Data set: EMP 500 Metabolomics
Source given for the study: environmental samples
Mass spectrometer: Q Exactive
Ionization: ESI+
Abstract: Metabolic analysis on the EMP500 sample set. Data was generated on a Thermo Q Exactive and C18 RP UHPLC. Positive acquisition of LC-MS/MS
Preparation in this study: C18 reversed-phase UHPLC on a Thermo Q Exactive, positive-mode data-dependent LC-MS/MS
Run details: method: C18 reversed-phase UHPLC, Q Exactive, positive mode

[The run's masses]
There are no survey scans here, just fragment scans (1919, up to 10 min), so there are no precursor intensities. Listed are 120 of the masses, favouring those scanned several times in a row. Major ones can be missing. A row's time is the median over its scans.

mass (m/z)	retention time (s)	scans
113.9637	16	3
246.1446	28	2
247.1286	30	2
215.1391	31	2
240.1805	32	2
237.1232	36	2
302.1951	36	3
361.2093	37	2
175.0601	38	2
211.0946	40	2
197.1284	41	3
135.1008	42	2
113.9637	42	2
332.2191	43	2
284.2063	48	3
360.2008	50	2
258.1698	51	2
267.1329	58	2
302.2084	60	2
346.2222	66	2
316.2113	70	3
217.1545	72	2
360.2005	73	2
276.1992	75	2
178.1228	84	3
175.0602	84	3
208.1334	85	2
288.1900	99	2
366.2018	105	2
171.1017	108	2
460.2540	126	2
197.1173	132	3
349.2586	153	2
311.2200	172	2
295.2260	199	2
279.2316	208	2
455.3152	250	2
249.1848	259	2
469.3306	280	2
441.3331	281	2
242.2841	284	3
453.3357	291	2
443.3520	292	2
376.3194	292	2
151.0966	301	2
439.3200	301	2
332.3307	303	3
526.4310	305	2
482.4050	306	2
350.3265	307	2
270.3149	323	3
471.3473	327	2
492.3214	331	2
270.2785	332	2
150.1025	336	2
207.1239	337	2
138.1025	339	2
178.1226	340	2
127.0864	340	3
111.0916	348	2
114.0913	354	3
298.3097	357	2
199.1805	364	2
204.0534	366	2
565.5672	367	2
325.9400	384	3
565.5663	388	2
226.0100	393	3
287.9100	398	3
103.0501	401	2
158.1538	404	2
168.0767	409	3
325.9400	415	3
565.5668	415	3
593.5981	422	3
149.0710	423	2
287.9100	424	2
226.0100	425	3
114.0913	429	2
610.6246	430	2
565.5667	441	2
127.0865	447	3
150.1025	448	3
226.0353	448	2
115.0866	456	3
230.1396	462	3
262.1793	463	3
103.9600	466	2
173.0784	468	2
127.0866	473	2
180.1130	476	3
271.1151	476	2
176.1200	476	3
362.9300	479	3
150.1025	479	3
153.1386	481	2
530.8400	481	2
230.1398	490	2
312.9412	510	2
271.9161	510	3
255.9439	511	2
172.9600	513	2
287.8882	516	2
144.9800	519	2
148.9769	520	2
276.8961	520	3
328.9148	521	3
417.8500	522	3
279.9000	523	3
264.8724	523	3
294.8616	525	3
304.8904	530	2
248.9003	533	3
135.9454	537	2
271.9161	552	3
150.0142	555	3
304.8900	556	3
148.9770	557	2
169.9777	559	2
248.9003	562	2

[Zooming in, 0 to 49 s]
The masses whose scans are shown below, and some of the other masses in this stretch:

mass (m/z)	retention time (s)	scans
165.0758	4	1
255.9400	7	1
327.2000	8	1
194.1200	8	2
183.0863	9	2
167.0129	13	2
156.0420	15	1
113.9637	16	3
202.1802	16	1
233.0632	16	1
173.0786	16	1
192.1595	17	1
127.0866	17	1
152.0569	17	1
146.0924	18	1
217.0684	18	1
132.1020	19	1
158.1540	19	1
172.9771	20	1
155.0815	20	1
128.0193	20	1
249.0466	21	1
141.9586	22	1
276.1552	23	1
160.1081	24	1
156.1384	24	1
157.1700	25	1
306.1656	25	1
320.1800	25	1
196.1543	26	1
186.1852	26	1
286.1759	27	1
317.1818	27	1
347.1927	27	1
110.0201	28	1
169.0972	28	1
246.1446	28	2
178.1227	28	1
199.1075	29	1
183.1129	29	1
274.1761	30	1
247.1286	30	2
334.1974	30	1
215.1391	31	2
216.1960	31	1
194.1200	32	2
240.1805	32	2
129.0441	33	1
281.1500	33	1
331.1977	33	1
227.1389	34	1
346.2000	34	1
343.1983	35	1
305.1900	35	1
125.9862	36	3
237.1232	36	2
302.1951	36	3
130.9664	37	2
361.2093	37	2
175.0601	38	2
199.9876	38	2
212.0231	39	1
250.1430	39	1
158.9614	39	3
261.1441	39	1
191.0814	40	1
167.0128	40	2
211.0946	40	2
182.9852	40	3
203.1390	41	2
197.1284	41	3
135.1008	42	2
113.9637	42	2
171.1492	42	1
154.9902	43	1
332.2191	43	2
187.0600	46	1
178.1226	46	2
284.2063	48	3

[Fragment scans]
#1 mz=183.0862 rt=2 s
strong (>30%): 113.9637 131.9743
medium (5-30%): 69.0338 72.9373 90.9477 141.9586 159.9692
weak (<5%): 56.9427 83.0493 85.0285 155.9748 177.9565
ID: Ion formula C6H15O6+; adduct and structure open. Much of the strong signal is not assigned to this ion.

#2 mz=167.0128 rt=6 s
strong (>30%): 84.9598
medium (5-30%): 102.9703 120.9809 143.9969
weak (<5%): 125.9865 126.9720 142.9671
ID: Reads as inorganic or metal-containing ion.

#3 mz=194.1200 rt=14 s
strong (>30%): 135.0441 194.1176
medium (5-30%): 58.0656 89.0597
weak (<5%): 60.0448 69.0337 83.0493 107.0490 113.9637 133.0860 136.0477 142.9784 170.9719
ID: Ion C11H16NO2+, likely [M+H]+ of C11H15NO2; structure open.
Fragment ions:
  58.0656 C3H8N+
  107.0490 C7H7O+
  135.0441 C8H7O2+
  194.1176 precursor
Structure candidates for C11H15NO2 [M+H]+, most likely first:
  Butyl 4-aminobenzoate, CCCCOC(=O)c1ccc(N)cc1 (0.20)
  pentyl pyridine-4-carboxylate, CCCCCOC(=O)c1ccncc1 (0.04)
  not listed (0.76)

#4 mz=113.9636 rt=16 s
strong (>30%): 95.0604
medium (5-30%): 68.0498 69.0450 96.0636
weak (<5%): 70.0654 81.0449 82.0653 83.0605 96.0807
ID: No confident formula. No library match.

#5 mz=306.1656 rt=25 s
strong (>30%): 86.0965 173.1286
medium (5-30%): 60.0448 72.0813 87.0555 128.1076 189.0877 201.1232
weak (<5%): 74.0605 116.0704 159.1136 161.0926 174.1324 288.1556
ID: Ion C12H24N3O6+, likely [M+H]+ of C12H23N3O6; structure open. Class: Polypeptides.
Fragment ions:
  60.0448 C2H6NO+
  72.0813 C4H10N+
  86.0965 C5H12N+
  87.0555 C3H7N2O+
  128.1076 C7H14NO+
  159.1136 C7H15N2O2+
  161.0926 C6H13N2O3+
  173.1286 C8H17N2O2+
  189.0877 C7H13N2O4+
  201.1232 C9H17N2O3+
Structure candidates for C12H23N3O6 [M+H]+, most likely first:
  Ser-Leu-Ser, CC(C)CC(NC(=O)C(N)CO)C(=O)NC(CO)C(=O)O (0.16)
  Ser-Ile-Ser, CCC(C)C(NC(=O)C(N)CO)C(=O)NC(CO)C(=O)O (0.04)
  not listed (0.80)

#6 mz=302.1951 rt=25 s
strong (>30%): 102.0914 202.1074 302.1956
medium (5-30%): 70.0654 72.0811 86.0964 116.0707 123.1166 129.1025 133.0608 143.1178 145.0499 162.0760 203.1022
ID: [M+H]+ of C15H27NO5; best candidate, uncertain: CC1(C)CC(O)CC(C)(C)N1CCOC(=O)CCC(=O)O.
Fragment ions:
  70.0654 C4H8N+
  72.0811 C4H10N+
  86.0964 C5H12N+
  102.0914 C5H12NO+
  116.0707 C5H10NO2+
  123.1166 C9H15+
  145.0499 C6H9O4+
  162.0760 C6H12NO4+
  202.1074 C9H16NO4+
  302.1956 precursor
Structure candidates for C15H27NO5 [M+H]+, most likely first:
  CC1(C)CC(O)CC(C)(C)N1CCOC(=O)CCC(=O)O (0.53)
  CC1(C)CC(O)CC(C)(C)N1CCOC(=O)CCOC=O (0.04)
  not listed (0.43)

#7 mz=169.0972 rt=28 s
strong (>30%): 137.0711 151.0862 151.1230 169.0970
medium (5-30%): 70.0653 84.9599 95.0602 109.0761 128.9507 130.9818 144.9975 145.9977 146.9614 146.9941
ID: Ion C8H13N2O2+, likely [M+H]+ of C8H12N2O2; structure open.
Fragment ions:
  70.0653 C4H8N+
  95.0602 C5H7N2+
  109.0761 C6H9N2+
  137.0711 C7H9N2O+
  151.0862 C8H11N2O+
  169.0970 precursor

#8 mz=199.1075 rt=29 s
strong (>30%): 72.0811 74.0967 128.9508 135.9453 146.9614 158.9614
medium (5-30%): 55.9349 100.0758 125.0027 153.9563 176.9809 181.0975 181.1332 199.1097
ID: Ion formula C9H15N2O3+; adduct and structure open. This ion alone may not settle the call. Much of the strong signal is not assigned to this ion.

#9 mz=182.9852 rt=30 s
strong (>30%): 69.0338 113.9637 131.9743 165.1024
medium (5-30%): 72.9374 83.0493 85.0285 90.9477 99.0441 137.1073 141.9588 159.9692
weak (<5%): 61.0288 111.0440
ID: Reads as inorganic or metal-containing ion.

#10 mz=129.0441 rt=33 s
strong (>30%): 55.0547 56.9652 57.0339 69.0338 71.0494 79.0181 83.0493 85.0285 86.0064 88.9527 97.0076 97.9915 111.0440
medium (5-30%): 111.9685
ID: Ion formula probably C8H5N2+. Possibly formed in the source. Much of the strong signal is not assigned to this ion.

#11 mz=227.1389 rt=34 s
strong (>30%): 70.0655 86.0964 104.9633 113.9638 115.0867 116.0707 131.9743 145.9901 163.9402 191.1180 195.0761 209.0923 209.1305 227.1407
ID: Ion C11H19N2O3+, likely [M+H]+ of C11H18N2O3; structure open. Much of the strong signal is not assigned to this ion.

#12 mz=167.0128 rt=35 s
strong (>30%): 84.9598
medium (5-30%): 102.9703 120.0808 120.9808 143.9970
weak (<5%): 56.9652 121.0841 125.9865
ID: Reads as calcium adduct ion (CaC5H7N2O2+).

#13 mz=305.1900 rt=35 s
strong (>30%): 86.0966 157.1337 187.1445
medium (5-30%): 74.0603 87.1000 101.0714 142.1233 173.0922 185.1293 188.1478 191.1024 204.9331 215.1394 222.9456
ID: Ion C13H26N3O5+, likely [M+H]+ of C13H25N3O5; structure open. Class: Polypeptides. The selected precursor is its M+1 isotope peak.

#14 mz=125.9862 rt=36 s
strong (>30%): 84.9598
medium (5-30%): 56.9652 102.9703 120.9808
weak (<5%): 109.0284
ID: Reads as calcium adduct ion (CaC3H4NO2+).

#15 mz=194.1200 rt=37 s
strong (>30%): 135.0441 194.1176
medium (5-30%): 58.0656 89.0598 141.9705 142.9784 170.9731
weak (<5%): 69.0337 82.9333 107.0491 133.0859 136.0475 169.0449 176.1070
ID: Ion C11H16NO2+, likely [M+H]+ of C11H15NO2; structure open.
Fragment ions:
  58.0656 C3H8N+
  107.0491 C7H7O+
  135.0441 C8H7O2+
  176.1070 C11H14NO+
  194.1176 precursor
Structure candidates for C11H15NO2 [M+H]+, most likely first:
  Butyl 4-aminobenzoate, CCCCOC(=O)c1ccc(N)cc1 (0.20)
  pentyl pyridine-4-carboxylate, CCCCCOC(=O)c1ccncc1 (0.04)
  not listed (0.76)

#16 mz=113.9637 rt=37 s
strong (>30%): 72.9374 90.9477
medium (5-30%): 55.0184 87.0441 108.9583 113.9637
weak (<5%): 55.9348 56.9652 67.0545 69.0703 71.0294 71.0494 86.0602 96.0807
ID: Reads as iron adduct ion (FeC2H4NO+).

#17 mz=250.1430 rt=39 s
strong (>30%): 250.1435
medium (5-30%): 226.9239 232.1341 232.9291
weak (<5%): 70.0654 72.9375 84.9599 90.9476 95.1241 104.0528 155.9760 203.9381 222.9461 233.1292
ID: Low-mass fragments fit 70.0654 C4H8N+. No confident formula. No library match.

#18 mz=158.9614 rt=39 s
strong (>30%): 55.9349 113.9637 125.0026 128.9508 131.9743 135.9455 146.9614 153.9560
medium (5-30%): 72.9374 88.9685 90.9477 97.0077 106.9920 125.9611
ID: Reads as salt cluster ion.

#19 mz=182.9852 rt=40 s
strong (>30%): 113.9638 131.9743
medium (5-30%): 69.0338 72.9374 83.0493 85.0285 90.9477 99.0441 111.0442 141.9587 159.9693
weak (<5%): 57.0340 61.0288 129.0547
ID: Reads as inorganic or metal-containing ion.

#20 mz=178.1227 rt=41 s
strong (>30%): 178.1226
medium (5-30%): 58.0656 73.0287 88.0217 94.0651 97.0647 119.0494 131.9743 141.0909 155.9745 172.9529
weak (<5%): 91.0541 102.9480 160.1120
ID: Ion formula probably C11H16NO+.

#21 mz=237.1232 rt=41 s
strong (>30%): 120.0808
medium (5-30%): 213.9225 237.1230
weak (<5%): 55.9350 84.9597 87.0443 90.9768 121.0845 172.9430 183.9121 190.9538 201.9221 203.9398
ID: Ion C12H17N2O3+, likely [M+H]+ of C12H16N2O3; structure open. A better scan would help confirm this.
Fragment ions:
  120.0808 C8H10N+
  237.1230 precursor

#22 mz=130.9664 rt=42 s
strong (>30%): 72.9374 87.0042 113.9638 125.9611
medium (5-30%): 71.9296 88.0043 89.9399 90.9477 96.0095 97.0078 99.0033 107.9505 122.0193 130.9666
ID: Reads as iron adduct ion (FeC2H5NO2+).

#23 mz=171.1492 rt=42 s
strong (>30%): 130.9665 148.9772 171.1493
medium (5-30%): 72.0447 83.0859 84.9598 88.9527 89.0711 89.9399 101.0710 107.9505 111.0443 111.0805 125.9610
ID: Ion formula probably C9H19N2O+. Much of the strong signal is not assigned to this ion.

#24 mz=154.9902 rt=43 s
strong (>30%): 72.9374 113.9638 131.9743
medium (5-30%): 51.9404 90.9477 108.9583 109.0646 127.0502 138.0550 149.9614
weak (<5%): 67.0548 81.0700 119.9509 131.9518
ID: Reads as inorganic or metal-containing ion.

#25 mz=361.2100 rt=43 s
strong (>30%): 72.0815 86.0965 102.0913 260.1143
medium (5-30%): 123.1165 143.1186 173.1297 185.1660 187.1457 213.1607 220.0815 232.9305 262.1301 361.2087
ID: Ion formula probably C15H29N4O6+. A better scan would help confirm this.
Fragment ions:
  72.0815 C4H10N+
  86.0965 C5H12N+
  102.0913 C5H12NO+
  123.1165 C9H15+
  143.1186 C7H15N2O+
  185.1660 C10H21N2O+
  213.1607 C11H21N2O2+
  220.0815 C8H14NO6+
  260.1143 C11H18NO6+
  262.1301 C11H20NO6+
  361.2087 precursor

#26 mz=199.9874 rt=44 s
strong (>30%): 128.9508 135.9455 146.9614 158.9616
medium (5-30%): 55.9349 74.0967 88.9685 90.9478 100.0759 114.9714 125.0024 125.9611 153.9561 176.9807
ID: Reads as inorganic or metal-containing ion.

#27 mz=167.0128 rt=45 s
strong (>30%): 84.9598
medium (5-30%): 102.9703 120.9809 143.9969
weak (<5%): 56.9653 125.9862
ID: Reads as inorganic or metal-containing ion.

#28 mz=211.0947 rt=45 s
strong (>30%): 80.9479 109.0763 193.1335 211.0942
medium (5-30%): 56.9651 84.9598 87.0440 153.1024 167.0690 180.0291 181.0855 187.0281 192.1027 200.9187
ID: Low-mass fragments fit 109.0763 C6H9N2+, 87.0440 C4H7O2+. No confident formula. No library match.

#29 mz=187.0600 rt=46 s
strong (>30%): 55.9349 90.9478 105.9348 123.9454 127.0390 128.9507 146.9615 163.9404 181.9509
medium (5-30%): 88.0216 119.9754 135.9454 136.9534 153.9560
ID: Ion C8H11O5+, likely [M+H]+ of C8H10O5; structure open. Much of the strong signal is not assigned to this ion.

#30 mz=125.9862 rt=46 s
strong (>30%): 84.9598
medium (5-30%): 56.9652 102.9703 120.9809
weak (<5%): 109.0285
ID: Reads as calcium adduct ion (CaC3H4NO2+).

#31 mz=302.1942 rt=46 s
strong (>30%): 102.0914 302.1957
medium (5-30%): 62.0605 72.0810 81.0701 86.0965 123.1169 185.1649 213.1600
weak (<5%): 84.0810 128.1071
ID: Ion C15H28NO5+, likely [M+H]+ of C15H27NO5; structure open.
Fragment ions:
  62.0605 C2H8NO+
  72.0810 C4H10N+
  81.0701 C6H9+
  86.0965 C5H12N+
  102.0914 C5H12NO+
  123.1169 C9H15+
  302.1957 precursor
Structure candidates for C15H27NO5 [M+H]+, most likely first:
  CC1(C)CC(OC(=O)CCC(=O)O)CC(C)(C)N1CCO (0.18)
  CCON1C(C)(C)CC(OC(=O)CCC(=O)O)CC1(C)C (0.05)
  not listed (0.77)

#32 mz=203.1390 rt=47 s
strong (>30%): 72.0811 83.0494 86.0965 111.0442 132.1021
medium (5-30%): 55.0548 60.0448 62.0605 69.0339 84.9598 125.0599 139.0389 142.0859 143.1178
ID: Ion C9H19N2O3+, likely [M+H]+ of C9H18N2O3; structure open. Class: Carboxylic acids and derivatives.
Fragment ions:
  55.0548 C4H7+
  60.0448 C2H6NO+
  62.0605 C2H8NO+
  69.0339 C4H5O+
  72.0811 C4H10N+
  83.0494 C5H7O+
  86.0965 C5H12N+
  111.0442 C6H7O2+
  125.0599 C7H9O2+
  132.1021 C6H14NO2+
  142.0859 C7H12NO2+
  143.1178 C7H15N2O+

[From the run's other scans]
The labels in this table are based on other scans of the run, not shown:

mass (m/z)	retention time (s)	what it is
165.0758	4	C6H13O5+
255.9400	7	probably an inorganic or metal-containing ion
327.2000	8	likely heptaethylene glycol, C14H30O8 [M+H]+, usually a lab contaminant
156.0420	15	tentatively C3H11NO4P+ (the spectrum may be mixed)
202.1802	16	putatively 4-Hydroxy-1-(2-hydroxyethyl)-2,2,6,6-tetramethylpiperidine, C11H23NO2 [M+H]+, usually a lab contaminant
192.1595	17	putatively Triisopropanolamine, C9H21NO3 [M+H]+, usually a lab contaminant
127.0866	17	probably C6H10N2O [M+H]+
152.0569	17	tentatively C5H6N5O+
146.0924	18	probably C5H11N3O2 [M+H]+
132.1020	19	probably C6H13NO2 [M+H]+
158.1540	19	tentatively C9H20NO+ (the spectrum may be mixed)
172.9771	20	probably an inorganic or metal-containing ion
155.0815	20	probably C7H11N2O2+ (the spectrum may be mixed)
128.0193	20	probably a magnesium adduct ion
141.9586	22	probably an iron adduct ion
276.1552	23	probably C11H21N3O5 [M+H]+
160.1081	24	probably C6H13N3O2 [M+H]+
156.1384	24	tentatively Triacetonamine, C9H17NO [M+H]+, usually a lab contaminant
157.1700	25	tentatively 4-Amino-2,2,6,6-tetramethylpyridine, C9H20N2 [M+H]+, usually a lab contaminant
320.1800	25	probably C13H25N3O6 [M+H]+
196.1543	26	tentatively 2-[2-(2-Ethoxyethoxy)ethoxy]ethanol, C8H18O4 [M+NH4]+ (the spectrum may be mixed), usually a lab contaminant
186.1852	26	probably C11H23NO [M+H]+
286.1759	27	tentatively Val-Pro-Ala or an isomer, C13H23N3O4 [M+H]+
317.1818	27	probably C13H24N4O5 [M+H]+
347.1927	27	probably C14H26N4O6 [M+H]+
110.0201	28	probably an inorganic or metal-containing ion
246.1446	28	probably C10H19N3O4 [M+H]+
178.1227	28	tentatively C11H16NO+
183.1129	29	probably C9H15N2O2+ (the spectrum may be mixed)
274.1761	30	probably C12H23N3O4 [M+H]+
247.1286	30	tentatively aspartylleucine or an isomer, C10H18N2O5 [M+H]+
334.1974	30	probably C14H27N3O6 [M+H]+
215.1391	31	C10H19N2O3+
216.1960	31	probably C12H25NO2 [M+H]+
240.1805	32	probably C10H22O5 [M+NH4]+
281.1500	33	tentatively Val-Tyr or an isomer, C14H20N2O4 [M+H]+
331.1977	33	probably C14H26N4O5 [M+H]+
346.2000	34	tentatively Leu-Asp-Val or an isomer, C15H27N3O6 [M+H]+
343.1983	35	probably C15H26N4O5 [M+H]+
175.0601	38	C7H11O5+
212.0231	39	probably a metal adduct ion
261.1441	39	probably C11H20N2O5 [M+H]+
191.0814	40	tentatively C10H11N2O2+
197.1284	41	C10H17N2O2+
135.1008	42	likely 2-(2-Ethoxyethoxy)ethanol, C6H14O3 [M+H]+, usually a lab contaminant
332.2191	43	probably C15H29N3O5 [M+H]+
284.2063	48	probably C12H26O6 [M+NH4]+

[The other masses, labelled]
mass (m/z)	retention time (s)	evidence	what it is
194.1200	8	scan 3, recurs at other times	probably C11H15NO2 [M+H]+ (perhaps background, or a peak's tail)
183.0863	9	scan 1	probably C6H15O6+ (the spectrum may be mixed)
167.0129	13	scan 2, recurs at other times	probably an inorganic or metal-containing ion (perhaps background, or a peak's tail)
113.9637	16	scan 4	not assigned
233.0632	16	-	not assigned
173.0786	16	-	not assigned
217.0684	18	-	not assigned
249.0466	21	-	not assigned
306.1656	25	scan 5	probably C12H23N3O6 [M+H]+
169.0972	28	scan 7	probably C8H12N2O2 [M+H]+
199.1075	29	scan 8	probably C9H15N2O3+ (the spectrum may be mixed)
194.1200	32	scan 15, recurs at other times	probably C11H15NO2 [M+H]+ (perhaps background, or a peak's tail)
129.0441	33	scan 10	tentatively C8H5N2+ (the spectrum may be mixed)
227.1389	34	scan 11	probably C11H18N2O3 [M+H]+ (the spectrum may be mixed)
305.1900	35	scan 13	perhaps an isotope peak of C13H26N3O5+
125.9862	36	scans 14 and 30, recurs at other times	probably a calcium adduct ion (perhaps background, or a peak's tail)
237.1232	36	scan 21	probably C12H16N2O3 [M+H]+
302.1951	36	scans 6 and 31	tentatively CC1(C)CC(O)CC(C)(C)N1CCOC(=O)CCC(=O)O, C15H27NO5 [M+H]+, usually a lab contaminant
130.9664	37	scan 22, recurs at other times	probably an iron adduct ion (perhaps background, or a peak's tail)
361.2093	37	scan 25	tentatively C15H29N4O6+
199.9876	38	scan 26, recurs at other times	probably an inorganic or metal-containing ion (perhaps background, or a peak's tail)
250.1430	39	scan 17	not assigned
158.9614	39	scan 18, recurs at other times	probably a salt cluster ion (perhaps background, or a peak's tail)
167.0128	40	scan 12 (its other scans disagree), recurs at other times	probably a calcium adduct ion (perhaps background, or a peak's tail)
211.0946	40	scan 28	not assigned
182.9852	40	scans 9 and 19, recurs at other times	probably an inorganic or metal-containing ion (perhaps background, or a peak's tail)
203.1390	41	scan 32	probably C9H18N2O3 [M+H]+
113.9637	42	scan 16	probably an iron adduct ion
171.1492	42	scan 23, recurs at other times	tentatively C9H19N2O+ (the spectrum may be mixed) (perhaps background, or a peak's tail)
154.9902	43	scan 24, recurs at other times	probably an inorganic or metal-containing ion (perhaps background, or a peak's tail)
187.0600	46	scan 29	probably C8H10O5 [M+H]+ (the spectrum may be mixed)
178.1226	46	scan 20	tentatively C11H16NO+